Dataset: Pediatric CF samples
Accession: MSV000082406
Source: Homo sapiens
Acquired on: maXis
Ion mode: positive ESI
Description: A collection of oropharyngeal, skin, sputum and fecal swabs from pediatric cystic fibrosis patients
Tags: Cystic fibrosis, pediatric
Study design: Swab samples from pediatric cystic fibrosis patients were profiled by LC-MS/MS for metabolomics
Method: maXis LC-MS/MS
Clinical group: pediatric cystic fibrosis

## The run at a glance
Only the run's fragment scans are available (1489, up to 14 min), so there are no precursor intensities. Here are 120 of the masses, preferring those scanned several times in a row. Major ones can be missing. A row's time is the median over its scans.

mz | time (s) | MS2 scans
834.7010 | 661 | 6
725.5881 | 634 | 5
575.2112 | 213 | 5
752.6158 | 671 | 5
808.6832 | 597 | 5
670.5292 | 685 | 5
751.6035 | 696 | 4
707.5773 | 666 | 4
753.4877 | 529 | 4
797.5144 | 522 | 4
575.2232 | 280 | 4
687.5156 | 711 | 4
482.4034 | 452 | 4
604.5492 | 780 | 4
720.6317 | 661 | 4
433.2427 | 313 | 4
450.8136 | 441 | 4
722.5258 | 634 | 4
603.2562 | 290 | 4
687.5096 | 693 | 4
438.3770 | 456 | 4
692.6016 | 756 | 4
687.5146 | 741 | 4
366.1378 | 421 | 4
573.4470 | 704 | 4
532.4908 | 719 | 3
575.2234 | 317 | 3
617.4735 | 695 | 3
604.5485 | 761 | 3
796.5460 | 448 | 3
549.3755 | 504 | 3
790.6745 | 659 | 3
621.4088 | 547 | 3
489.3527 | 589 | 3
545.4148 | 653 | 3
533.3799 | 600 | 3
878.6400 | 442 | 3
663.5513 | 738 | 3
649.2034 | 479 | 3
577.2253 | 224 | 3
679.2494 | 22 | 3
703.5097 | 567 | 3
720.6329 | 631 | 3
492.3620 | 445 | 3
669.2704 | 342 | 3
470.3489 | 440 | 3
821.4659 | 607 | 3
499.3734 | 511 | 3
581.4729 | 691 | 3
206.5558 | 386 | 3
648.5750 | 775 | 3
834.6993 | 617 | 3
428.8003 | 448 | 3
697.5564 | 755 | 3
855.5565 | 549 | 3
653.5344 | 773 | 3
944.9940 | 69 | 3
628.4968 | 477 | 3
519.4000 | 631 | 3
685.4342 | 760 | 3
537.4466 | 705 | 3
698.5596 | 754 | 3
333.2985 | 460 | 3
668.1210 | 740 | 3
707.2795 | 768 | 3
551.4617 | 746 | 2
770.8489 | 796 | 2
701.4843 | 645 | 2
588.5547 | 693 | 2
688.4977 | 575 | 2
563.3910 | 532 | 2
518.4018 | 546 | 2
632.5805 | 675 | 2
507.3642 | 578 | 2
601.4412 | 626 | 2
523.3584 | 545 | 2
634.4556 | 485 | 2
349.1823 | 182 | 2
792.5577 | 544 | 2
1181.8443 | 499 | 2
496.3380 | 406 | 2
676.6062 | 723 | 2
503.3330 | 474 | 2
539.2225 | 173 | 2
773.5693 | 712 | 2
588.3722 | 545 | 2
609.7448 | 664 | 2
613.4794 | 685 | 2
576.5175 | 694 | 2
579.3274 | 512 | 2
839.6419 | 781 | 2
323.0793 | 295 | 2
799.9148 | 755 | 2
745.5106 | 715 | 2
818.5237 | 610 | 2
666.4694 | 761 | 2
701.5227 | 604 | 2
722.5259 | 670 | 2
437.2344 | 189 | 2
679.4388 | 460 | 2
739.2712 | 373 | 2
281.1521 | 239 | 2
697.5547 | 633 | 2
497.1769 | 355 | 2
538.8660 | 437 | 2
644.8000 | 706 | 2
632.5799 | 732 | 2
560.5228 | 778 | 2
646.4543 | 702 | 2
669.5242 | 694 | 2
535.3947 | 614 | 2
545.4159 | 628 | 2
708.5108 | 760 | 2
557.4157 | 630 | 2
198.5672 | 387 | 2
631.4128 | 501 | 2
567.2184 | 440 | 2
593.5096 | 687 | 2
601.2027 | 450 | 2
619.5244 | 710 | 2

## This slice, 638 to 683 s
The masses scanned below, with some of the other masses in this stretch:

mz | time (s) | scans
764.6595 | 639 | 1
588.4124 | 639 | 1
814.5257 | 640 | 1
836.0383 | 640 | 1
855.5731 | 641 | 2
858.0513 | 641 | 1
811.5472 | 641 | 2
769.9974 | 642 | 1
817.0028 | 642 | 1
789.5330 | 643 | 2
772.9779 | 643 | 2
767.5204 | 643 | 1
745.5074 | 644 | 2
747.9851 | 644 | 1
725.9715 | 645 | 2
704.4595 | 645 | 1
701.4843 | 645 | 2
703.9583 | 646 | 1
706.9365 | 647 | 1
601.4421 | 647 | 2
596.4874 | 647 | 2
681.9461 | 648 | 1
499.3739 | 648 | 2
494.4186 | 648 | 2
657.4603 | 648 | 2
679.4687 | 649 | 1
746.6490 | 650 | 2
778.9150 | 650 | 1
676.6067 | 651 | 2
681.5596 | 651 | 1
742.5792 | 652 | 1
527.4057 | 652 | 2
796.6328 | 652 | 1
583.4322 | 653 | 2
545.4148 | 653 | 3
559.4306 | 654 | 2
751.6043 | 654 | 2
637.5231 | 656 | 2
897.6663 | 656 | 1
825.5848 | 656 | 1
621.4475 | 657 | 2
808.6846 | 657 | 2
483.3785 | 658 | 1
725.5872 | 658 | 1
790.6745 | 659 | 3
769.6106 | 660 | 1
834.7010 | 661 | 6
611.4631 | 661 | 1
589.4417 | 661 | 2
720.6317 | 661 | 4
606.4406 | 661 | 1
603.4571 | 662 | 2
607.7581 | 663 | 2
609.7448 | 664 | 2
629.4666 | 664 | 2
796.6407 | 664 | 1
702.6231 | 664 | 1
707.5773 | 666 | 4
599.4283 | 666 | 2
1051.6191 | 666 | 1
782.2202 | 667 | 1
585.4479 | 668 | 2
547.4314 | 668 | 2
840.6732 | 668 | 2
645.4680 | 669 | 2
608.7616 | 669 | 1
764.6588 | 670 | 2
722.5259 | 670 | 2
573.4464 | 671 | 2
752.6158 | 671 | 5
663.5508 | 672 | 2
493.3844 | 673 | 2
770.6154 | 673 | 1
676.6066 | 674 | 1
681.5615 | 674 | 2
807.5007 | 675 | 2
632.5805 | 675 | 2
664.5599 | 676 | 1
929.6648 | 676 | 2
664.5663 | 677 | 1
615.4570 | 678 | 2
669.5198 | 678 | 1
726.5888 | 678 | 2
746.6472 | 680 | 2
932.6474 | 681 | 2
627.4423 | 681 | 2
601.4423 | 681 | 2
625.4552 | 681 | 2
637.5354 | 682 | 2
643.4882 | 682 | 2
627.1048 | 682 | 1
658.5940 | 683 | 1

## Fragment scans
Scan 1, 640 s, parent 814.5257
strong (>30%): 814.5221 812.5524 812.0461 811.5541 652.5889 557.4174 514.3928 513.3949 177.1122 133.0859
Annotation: Fragments with one fitting formula: 133.0859 C6H13O3+.

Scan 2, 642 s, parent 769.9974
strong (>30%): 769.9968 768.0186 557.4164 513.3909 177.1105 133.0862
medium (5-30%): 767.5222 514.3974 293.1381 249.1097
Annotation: Fragments with one fitting formula: 133.0862 C6H13O3+.

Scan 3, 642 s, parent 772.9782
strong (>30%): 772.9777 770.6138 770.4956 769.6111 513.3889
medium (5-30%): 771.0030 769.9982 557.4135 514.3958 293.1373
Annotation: Unassigned.

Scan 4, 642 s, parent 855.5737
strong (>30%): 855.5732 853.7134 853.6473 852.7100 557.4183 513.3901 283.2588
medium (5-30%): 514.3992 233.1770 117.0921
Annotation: No annotation.

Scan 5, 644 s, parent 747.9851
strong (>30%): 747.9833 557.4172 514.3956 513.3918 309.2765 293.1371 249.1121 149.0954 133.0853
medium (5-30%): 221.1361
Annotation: No annotation.

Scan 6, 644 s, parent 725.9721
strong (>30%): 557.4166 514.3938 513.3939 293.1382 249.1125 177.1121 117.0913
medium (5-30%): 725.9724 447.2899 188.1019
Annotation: Fragments with one fitting formula: 117.0913 C6H13O2+.

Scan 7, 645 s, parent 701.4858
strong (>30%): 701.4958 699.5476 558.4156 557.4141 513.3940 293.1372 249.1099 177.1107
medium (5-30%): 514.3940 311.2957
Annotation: Unassigned.

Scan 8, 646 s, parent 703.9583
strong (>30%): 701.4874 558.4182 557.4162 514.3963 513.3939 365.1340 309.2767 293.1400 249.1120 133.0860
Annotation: Fragments with one fitting formula: 133.0860 C6H13O3+.

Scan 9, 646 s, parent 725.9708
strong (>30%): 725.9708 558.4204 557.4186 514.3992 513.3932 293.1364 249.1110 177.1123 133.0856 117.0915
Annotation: Fragments with one fitting formula: 133.0856 C6H13O3+, 117.0915 C6H13O2+.

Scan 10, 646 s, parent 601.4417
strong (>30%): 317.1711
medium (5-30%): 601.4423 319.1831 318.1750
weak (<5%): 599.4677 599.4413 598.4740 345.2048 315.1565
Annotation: Best ion formula, uncertain: C37H61O6+. This scan alone may not settle the call. Much of the strong signal is not assigned to this ion.

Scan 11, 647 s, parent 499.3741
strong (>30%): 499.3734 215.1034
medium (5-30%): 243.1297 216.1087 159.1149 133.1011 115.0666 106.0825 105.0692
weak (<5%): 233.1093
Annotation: Best ion formula, uncertain: C30H52NaO4+. This scan alone may not settle the call. Confidence 0.85.
Ranked candidates for C30H52O4 [M+Na]+: 0.18 Panaxatriol, CC1(C)CCCC(C)(C2CCC3(C)C2C(O)CC2C4(C)CCC(O)C(C)(C)C4C(O)CC23C)O1; 0.04 CC(C)(O)C1CCC(C)(C2CCC3(C)C2C(O)CC2C4(C)CCC(O)C(C)(C)C4CCC23C)O1; 0.78 something else
Peaks: 105.0692: C8H9+; 133.1011: C10H13+; 215.1034: C12H16NaO2+; 499.3734: precursor

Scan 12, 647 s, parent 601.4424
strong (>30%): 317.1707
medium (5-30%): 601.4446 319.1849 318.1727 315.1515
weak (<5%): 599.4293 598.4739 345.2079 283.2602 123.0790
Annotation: Best ion formula, uncertain: C37H61O6+. This scan alone may not settle the call. Much of the strong signal is not assigned to this ion.

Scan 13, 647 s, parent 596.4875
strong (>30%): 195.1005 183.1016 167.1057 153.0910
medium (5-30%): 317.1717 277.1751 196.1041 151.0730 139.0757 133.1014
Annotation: Likely formula C35H62O6 ([M+NH4]+, ion C35H66NO6+). Confidence 0.80.
Peaks: 133.1014: C10H13+; 139.0757: C8H11O2+; 153.0910: C9H13O2+; 167.1057: C10H15O2+; 183.1016: C10H15O3+; 195.1005: C11H15O3+

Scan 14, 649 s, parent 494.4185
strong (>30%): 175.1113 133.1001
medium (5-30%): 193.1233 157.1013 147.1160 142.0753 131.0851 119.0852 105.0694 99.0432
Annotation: Best ion formula, uncertain: C30H56NO4+. This scan alone may not settle the call. Confidence 0.74.
Ranked candidates for C30H52O4 [M+NH4]+: 0.12 MOGROL, CC(CCC(O)C(C)(C)O)C1CCC2(C)C3CC=C4C(CCC(O)C4(C)C)C3(C)C(O)CC12C; 0.88 something else
Peaks: 99.0432: C5H7O2+; 105.0694: C8H9+; 119.0852: C9H11+; 131.0851: C10H11+; 133.1001: C10H13+; 147.1160: C11H15+; 157.1013: C12H13+; 175.1113: C12H15O+

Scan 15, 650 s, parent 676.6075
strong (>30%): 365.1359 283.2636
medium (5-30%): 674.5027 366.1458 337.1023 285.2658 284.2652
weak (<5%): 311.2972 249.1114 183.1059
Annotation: [M+NH4]+ of C39H78O7; a weak lead is CCCCCCCCCCCCCCCC(=O)OCCOCCOCCOCCOCCOCCCCCCCCCCCCC or something close to it.

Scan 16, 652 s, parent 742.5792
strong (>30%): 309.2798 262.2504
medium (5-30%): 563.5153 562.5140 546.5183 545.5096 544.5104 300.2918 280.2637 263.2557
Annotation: Composition C42H80NO9+; not identified further. This scan alone may not settle the call.

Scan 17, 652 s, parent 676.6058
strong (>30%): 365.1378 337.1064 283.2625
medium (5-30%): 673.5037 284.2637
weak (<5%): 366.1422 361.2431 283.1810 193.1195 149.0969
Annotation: [M+NH4]+ of C39H78O7; probably CCCCCCCCCCCCCCCC(=O)OCCOCCOCCOCCOCCOCCCCCCCCCCCCC or a near isomer. Confidence 0.70.
Peaks: 283.2625: C18H35O2+

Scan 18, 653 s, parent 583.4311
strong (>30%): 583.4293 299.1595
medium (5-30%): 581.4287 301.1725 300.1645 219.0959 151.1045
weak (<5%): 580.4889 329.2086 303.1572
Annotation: Best ion formula, uncertain: C37H59O5+. This scan alone may not settle the call. Much of the strong signal is not assigned to this ion.

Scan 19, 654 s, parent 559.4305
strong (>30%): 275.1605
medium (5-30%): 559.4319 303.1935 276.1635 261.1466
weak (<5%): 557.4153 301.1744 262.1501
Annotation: Best ion formula, uncertain: C33H60NaO5+. Confidence 0.77.
Peaks: 275.1605: C15H24NaO3+; 559.4319: precursor

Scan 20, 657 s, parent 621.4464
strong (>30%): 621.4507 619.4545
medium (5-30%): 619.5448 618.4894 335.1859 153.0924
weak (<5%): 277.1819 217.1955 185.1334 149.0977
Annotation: Best ion formula, uncertain: C38H62NaO5+. This ion alone may not settle the call.

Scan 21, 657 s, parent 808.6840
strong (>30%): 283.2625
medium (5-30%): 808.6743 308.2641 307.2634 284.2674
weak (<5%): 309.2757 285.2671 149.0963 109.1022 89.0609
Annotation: [M+NH4]+ of C45H90O10; probably CCCCCCCCCCCCCCCC(=O)OCCOCCOCCOCCOCCOCCOCCOCCOCCCCCCCCCCCCC or a near isomer. Confidence 0.71.
Peaks: 283.2625: C18H35O2+; 307.2634: C20H35O2+

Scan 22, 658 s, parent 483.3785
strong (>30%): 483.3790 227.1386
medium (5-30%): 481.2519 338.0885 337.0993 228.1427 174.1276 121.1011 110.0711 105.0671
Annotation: Fragments with one fitting formula: 174.1276 C12H16N+, 121.1011 C9H13+. Formula candidates: C27H51N2O5+, score 0.14.

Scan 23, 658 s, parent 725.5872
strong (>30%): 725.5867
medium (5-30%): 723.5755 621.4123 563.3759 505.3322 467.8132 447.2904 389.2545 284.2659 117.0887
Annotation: Best ion formula, uncertain: C41H82NaO8+. This ion alone may not settle the call.

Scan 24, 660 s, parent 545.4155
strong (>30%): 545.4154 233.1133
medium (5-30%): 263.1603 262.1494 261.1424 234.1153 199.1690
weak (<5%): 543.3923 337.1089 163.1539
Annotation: Likely formula C32H58O5 ([M+Na]+, ion C32H58NaO5+). This scan alone may not settle the call. Confidence 0.76.
Peaks: 199.1690: C12H23O2+; 233.1133: C12H18NaO3+; 263.1603: C14H24NaO3+; 545.4154: precursor

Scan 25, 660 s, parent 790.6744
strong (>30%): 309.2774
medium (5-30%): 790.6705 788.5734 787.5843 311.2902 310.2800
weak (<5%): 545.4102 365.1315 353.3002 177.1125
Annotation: Best ion formula, uncertain: C45H92NO9+. Confidence 0.73.
Ranked candidates for C45H88O9 [M+NH4]+: 0.13 CCCCCCCCC=CCCCCCCCC(=O)OCCOCCOCCOCCOCCOCCOCCOCCCCCCCCCCCCC (in silico); 0.87 something else
Peaks: 309.2774: C20H37O2+; 790.6705: precursor

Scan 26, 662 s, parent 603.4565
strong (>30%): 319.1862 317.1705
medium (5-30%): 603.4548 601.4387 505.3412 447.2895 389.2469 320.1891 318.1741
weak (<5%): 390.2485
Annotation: Best ion formula, uncertain: C35H64NaO6+. Confidence 0.60.
Ranked candidates for C35H64O6 [M+Na]+: 0.10 Giganin, CCCCCCCCCCCCCCC(O)C(O)CCC=CCCC(O)CCCCCC(O)CC1=CC(C)OC1=O; 0.05 Murisolin, CCCCCCCCCCCCC(O)C1CCC(C(O)CCCCCCCCCCC(O)CC2=CC(C)OC2=O)O1; 0.04 CCCCCCCCCCCCCCC(O)C1CC(O)C(CCCCCCCCCC(O)CC2=CC(C)OC2=O)O1; 0.04 Corossoline, CCCCCCCCCCCCC(O)C1CCC(C(O)CCCCC(O)CCCCCCCC2=CC(C)OC2=O)O1; 0.03 Longifolicin, CCCCCCCCCCCCCCC(O)C1CCC(C(O)CCC(O)CCCCCCCC2=CC(C)OC2=O)O1; 0.74 something else
Peaks: 317.1705: C17H26NaO4+; 319.1862: C17H28NaO4+; 603.4548: precursor

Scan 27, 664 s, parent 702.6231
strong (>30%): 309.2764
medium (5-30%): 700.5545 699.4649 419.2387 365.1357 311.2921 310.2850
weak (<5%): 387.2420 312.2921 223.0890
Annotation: Best ion formula, uncertain: C41H84NO7+. Confidence 0.55.
Peaks: 309.2764: C20H37O2+; 311.2921: C20H39O2+

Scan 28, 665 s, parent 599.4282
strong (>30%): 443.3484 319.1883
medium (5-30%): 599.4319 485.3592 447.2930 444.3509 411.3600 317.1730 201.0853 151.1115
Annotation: Best ion formula, uncertain: C37H59O6+. This scan alone may not settle the call. Confidence 0.73.
Ranked candidates for C37H58O6 [M+H]+: 0.24 Hericenone G, CCCCCCCCCCCCCCCCCC(=O)OCc1cc(OC)c2c(c1C=O)OC(C)(CC(=O)C=C(C)C)CC2; 0.20 Hericenone D, CCCCCCCCCCCCCCCCCC(=O)OCc1cc(OC)c(CC=C(C)CC(=O)C=C(C)C)c(O)c1C=O; 0.56 something else
Peaks: 151.1115: C10H15O+; 317.1730: C19H25O4+; 319.1883: C19H27O4+; 411.3600: C29H47O+ (C8H12O5 lost); 443.3484: C29H47O3+ (C8H12O3 lost); 485.3592: C31H49O4+ (C6H10O2 lost); 599.4319: precursor

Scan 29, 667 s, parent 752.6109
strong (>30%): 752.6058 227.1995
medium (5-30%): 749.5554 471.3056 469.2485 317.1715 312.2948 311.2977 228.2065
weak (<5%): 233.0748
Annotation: Unassigned.

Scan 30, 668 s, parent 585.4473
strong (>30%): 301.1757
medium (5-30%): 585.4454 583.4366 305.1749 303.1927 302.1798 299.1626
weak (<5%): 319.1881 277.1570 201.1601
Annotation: Best ion formula, uncertain: C37H61O5+. This scan alone may not settle the call. Much of the strong signal is not assigned to this ion.

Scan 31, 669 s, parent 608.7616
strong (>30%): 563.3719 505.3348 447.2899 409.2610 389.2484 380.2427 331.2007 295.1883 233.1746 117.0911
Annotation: Fragments with one fitting formula: 117.0911 C6H13O2+.

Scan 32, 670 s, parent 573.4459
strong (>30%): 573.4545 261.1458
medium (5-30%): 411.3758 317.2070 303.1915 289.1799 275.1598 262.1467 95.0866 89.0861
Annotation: Best ion formula, uncertain: C36H61O5+. This scan alone may not settle the call. Much of the strong signal is not assigned to this ion.

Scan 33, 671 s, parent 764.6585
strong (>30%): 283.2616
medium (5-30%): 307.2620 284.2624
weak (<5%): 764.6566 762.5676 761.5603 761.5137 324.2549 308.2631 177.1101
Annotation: Best ion formula, uncertain: C43H90NO9+. Confidence 0.66.
Ranked candidates for C43H86O9 [M+NH4]+: 0.48 CCCCCCCCCCCCCCCC(=O)OCCOCCOCCOCCOCCOCCOCCOCCCCCCCCCCCCC; 0.52 something else
Peaks: 283.2616: C18H35O2+; 307.2620: C20H35O2+; 764.6566: precursor

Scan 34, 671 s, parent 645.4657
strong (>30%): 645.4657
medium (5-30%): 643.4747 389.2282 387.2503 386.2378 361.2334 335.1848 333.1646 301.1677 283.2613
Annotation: Unknown.

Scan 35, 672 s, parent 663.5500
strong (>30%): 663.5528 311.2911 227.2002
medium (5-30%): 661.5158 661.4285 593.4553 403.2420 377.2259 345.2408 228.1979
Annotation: Best ion formula, uncertain: C41H75O6+. This scan alone may not settle the call.

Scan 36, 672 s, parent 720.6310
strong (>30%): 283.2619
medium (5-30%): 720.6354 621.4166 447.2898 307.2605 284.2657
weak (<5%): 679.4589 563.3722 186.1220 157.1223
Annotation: [M+NH4]+ of C41H82O8; a weak lead is CCCCCCCCCCCCCCCC(=O)OCCOCCOCCOCCOCCOCCOCCCCCCCCCCCCC or something close to it. Confidence 0.60.
Peaks: 157.1223: C9H17O2+; 283.2619: C18H35O2+; 720.6354: precursor

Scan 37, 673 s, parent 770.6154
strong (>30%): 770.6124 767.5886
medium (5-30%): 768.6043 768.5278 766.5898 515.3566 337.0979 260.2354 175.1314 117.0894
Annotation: Not annotated.

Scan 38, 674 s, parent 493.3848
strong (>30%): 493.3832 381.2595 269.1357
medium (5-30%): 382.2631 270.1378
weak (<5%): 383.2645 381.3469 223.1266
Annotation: Likely formula C28H54O5 ([M+Na]+, ion C28H54NaO5+). Confidence 0.84.
Ranked candidates for C28H54O5 [M+Na]+: 0.21 2-ethylhexyl 6-[6-(2-ethylhexoxy)-6-oxohexoxy]hexanoate, CCCCC(CC)COC(=O)CCCCCOCCCCCC(=O)OCC(CC)CCCC; 0.03 CCCCC(CC)COC(=O)CC(OCC(CC)CCCC)C(=O)OCC(CC)CCCC (in silico); 0.76 something else
Peaks: 269.1357: C12H22NaO5+; 381.2595: C20H38NaO5+ (C8H16 lost); 493.3832: precursor

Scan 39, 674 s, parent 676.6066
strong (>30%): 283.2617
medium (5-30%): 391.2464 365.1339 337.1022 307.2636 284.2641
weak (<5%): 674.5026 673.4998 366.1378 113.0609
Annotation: [M+NH4]+ of C39H78O7; probably CCCCCCCCCCCCCCCC(=O)OCCOCCOCCOCCOCCOCCCCCCCCCCCCC or a near isomer. Confidence 0.71.
Peaks: 283.2617: C18H35O2+; 307.2636: C20H35O2+

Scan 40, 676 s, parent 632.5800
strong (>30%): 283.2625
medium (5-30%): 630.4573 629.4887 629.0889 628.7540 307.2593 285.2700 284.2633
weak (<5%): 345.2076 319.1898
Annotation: Likely formula C37H74O6 ([M+NH4]+, ion C37H78NO6+). Confidence 0.72.
Peaks: 283.2625: C18H35O2+

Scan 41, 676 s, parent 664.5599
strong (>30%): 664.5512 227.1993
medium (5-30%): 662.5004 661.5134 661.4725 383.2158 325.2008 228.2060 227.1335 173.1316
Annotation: Fragments with one fitting formula: 173.1316 C13H17+.

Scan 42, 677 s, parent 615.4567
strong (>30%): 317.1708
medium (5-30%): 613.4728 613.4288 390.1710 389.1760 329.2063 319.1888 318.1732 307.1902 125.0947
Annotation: Best ion formula, uncertain: C36H64NaO6+. This scan alone may not settle the call. Confidence 0.78.
Peaks: 125.0947: C8H13O+; 307.1902: C18H27O4+; 317.1708: C17H26NaO4+; 319.1888: C19H27O4+; 329.2063: C19H30NaO3+

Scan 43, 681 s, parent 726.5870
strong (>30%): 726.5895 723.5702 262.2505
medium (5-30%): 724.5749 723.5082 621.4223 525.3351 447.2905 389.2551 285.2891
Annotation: Best ion formula, uncertain: C42H80NO8+.

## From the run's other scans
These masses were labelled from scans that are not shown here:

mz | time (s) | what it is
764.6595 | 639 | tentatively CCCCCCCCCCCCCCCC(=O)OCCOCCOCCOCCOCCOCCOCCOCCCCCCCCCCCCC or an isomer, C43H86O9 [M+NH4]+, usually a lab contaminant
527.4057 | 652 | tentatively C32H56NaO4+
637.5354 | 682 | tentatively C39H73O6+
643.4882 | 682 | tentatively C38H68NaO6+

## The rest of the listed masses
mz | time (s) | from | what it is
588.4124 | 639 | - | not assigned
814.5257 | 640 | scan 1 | not assigned
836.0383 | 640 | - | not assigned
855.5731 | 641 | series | probably an ethoxylated polymer, one of a series 44.026 Da apart in neutral mass
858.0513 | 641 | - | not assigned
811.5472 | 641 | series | probably an ethoxylated polymer, one of a series 44.026 Da apart in neutral mass
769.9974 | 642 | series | probably an ethoxylated polymer, one of a series 44.026 Da apart in neutral mass
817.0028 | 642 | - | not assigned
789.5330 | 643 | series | probably an ethoxylated polymer, one of a series 44.026 Da apart in neutral mass
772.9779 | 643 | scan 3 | not assigned
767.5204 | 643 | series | probably an ethoxylated polymer, one of a series 44.026 Da apart in neutral mass
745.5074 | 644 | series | probably an ethoxylated polymer, one of a series 44.026 Da apart in neutral mass
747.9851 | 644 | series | probably an ethoxylated polymer, one of a series 44.026 Da apart in neutral mass
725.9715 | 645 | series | probably an ethoxylated polymer, one of a series 44.026 Da apart in neutral mass
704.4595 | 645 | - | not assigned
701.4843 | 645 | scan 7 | not assigned
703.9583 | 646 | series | probably an ethoxylated polymer, one of a series 44.026 Da apart in neutral mass
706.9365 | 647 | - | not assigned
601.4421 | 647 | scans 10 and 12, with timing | tentatively C37H61O6+ (the spectrum may be mixed), though it may just be [M+Na]+ of the molecule that gives 596.4874 (C35H62O6)
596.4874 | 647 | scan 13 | probably C35H62O6 [M+NH4]+
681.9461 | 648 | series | probably an ethoxylated polymer, one of a series 44.026 Da apart in neutral mass
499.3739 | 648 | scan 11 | tentatively C30H52NaO4+
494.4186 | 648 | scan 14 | tentatively C30H56NO4+
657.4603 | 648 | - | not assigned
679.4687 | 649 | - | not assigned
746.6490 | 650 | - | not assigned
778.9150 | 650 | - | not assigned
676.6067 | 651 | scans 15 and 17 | likely CCCCCCCCCCCCCCCC(=O)OCCOCCOCCOCCOCCOCCCCCCCCCCCCC or an isomer, C39H78O7 [M+NH4]+, usually a lab contaminant
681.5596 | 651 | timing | probably [M+Na]+ of the molecule that gives 676.6067 (C39H78O7), usually a lab contaminant
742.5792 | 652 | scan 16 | probably C42H80NO9+
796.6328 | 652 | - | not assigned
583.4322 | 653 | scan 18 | tentatively C37H59O5+ (the spectrum may be mixed)
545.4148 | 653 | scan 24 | probably C32H58O5 [M+Na]+
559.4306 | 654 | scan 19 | tentatively C33H60NaO5+
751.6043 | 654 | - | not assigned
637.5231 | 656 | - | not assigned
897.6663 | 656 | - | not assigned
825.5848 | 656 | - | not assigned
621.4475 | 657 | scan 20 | tentatively C38H62NaO5+
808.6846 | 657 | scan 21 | likely CCCCCCCCCCCCCCCC(=O)OCCOCCOCCOCCOCCOCCOCCOCCOCCCCCCCCCCCCC or an isomer, C45H90O10 [M+NH4]+, usually a lab contaminant
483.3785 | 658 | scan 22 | not assigned
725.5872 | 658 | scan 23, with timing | probably [M+Na]+ of the molecule that gives 720.6317 (C41H82O8), usually a lab contaminant
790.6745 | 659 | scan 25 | tentatively C45H92NO9+
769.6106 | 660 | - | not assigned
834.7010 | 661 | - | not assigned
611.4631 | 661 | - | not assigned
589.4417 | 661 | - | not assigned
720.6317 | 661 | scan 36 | tentatively CCCCCCCCCCCCCCCC(=O)OCCOCCOCCOCCOCCOCCOCCCCCCCCCCCCC or an isomer, C41H82O8 [M+NH4]+, usually a lab contaminant
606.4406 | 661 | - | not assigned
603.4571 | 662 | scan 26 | tentatively C35H64NaO6+
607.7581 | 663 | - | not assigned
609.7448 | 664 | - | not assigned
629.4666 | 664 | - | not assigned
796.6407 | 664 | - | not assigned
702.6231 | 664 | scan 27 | tentatively C41H84NO7+
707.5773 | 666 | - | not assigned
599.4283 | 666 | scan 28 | tentatively C37H59O6+
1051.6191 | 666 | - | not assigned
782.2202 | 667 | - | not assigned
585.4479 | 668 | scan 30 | tentatively C37H61O5+ (the spectrum may be mixed)
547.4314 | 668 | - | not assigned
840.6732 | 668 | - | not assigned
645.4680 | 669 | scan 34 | not assigned
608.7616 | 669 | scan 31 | not assigned
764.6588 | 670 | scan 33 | tentatively C43H90NO9+, in a PEG-type series, so probably a contaminant
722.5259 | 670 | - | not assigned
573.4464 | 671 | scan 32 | tentatively C36H61O5+ (the spectrum may be mixed)
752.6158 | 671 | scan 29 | not assigned
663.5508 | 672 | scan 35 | tentatively C41H75O6+
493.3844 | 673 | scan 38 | probably C28H54O5 [M+Na]+
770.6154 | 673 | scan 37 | not assigned
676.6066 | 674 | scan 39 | likely CCCCCCCCCCCCCCCC(=O)OCCOCCOCCOCCOCCOCCCCCCCCCCCCC or an isomer, C39H78O7 [M+NH4]+, usually a lab contaminant
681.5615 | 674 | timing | probably [M+Na]+ of the molecule that gives 676.6066 (C39H78O7), usually a lab contaminant
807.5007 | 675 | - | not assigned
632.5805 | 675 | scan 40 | probably C37H74O6 [M+NH4]+, in a PEG-type series, so probably a contaminant
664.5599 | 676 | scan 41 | not assigned
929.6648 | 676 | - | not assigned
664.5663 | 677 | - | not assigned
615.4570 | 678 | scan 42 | tentatively C36H64NaO6+
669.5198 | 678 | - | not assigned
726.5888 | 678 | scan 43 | tentatively C42H80NO8+
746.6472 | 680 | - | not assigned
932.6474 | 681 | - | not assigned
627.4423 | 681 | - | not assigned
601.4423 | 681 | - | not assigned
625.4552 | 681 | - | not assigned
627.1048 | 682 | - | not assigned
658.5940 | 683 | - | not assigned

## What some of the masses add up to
- At 651 s, 2 masses probably come from one molecule, likely CCCCCCCCCCCCCCCC(=O)OCCOCCOCCOCCOCCOCCCCCCCCCCCCC or an isomer (C39H78O7), usually a lab contaminant: 676.6067 [M+NH4]+ and 681.5596 [M+Na]+.
- At 661 s, 2 masses probably come from one molecule, tentatively CCCCCCCCCCCCCCCC(=O)OCCOCCOCCOCCOCCOCCOCCCCCCCCCCCCC or an isomer (C41H82O8), usually a lab contaminant: 720.6317 [M+NH4]+ and 725.5872 [M+Na]+.
- At 674 s, 2 masses probably come from one molecule, likely CCCCCCCCCCCCCCCC(=O)OCCOCCOCCOCCOCCOCCCCCCCCCCCCC or an isomer (C39H78O7), usually a lab contaminant: 676.6066 [M+NH4]+ and 681.5615 [M+Na]+.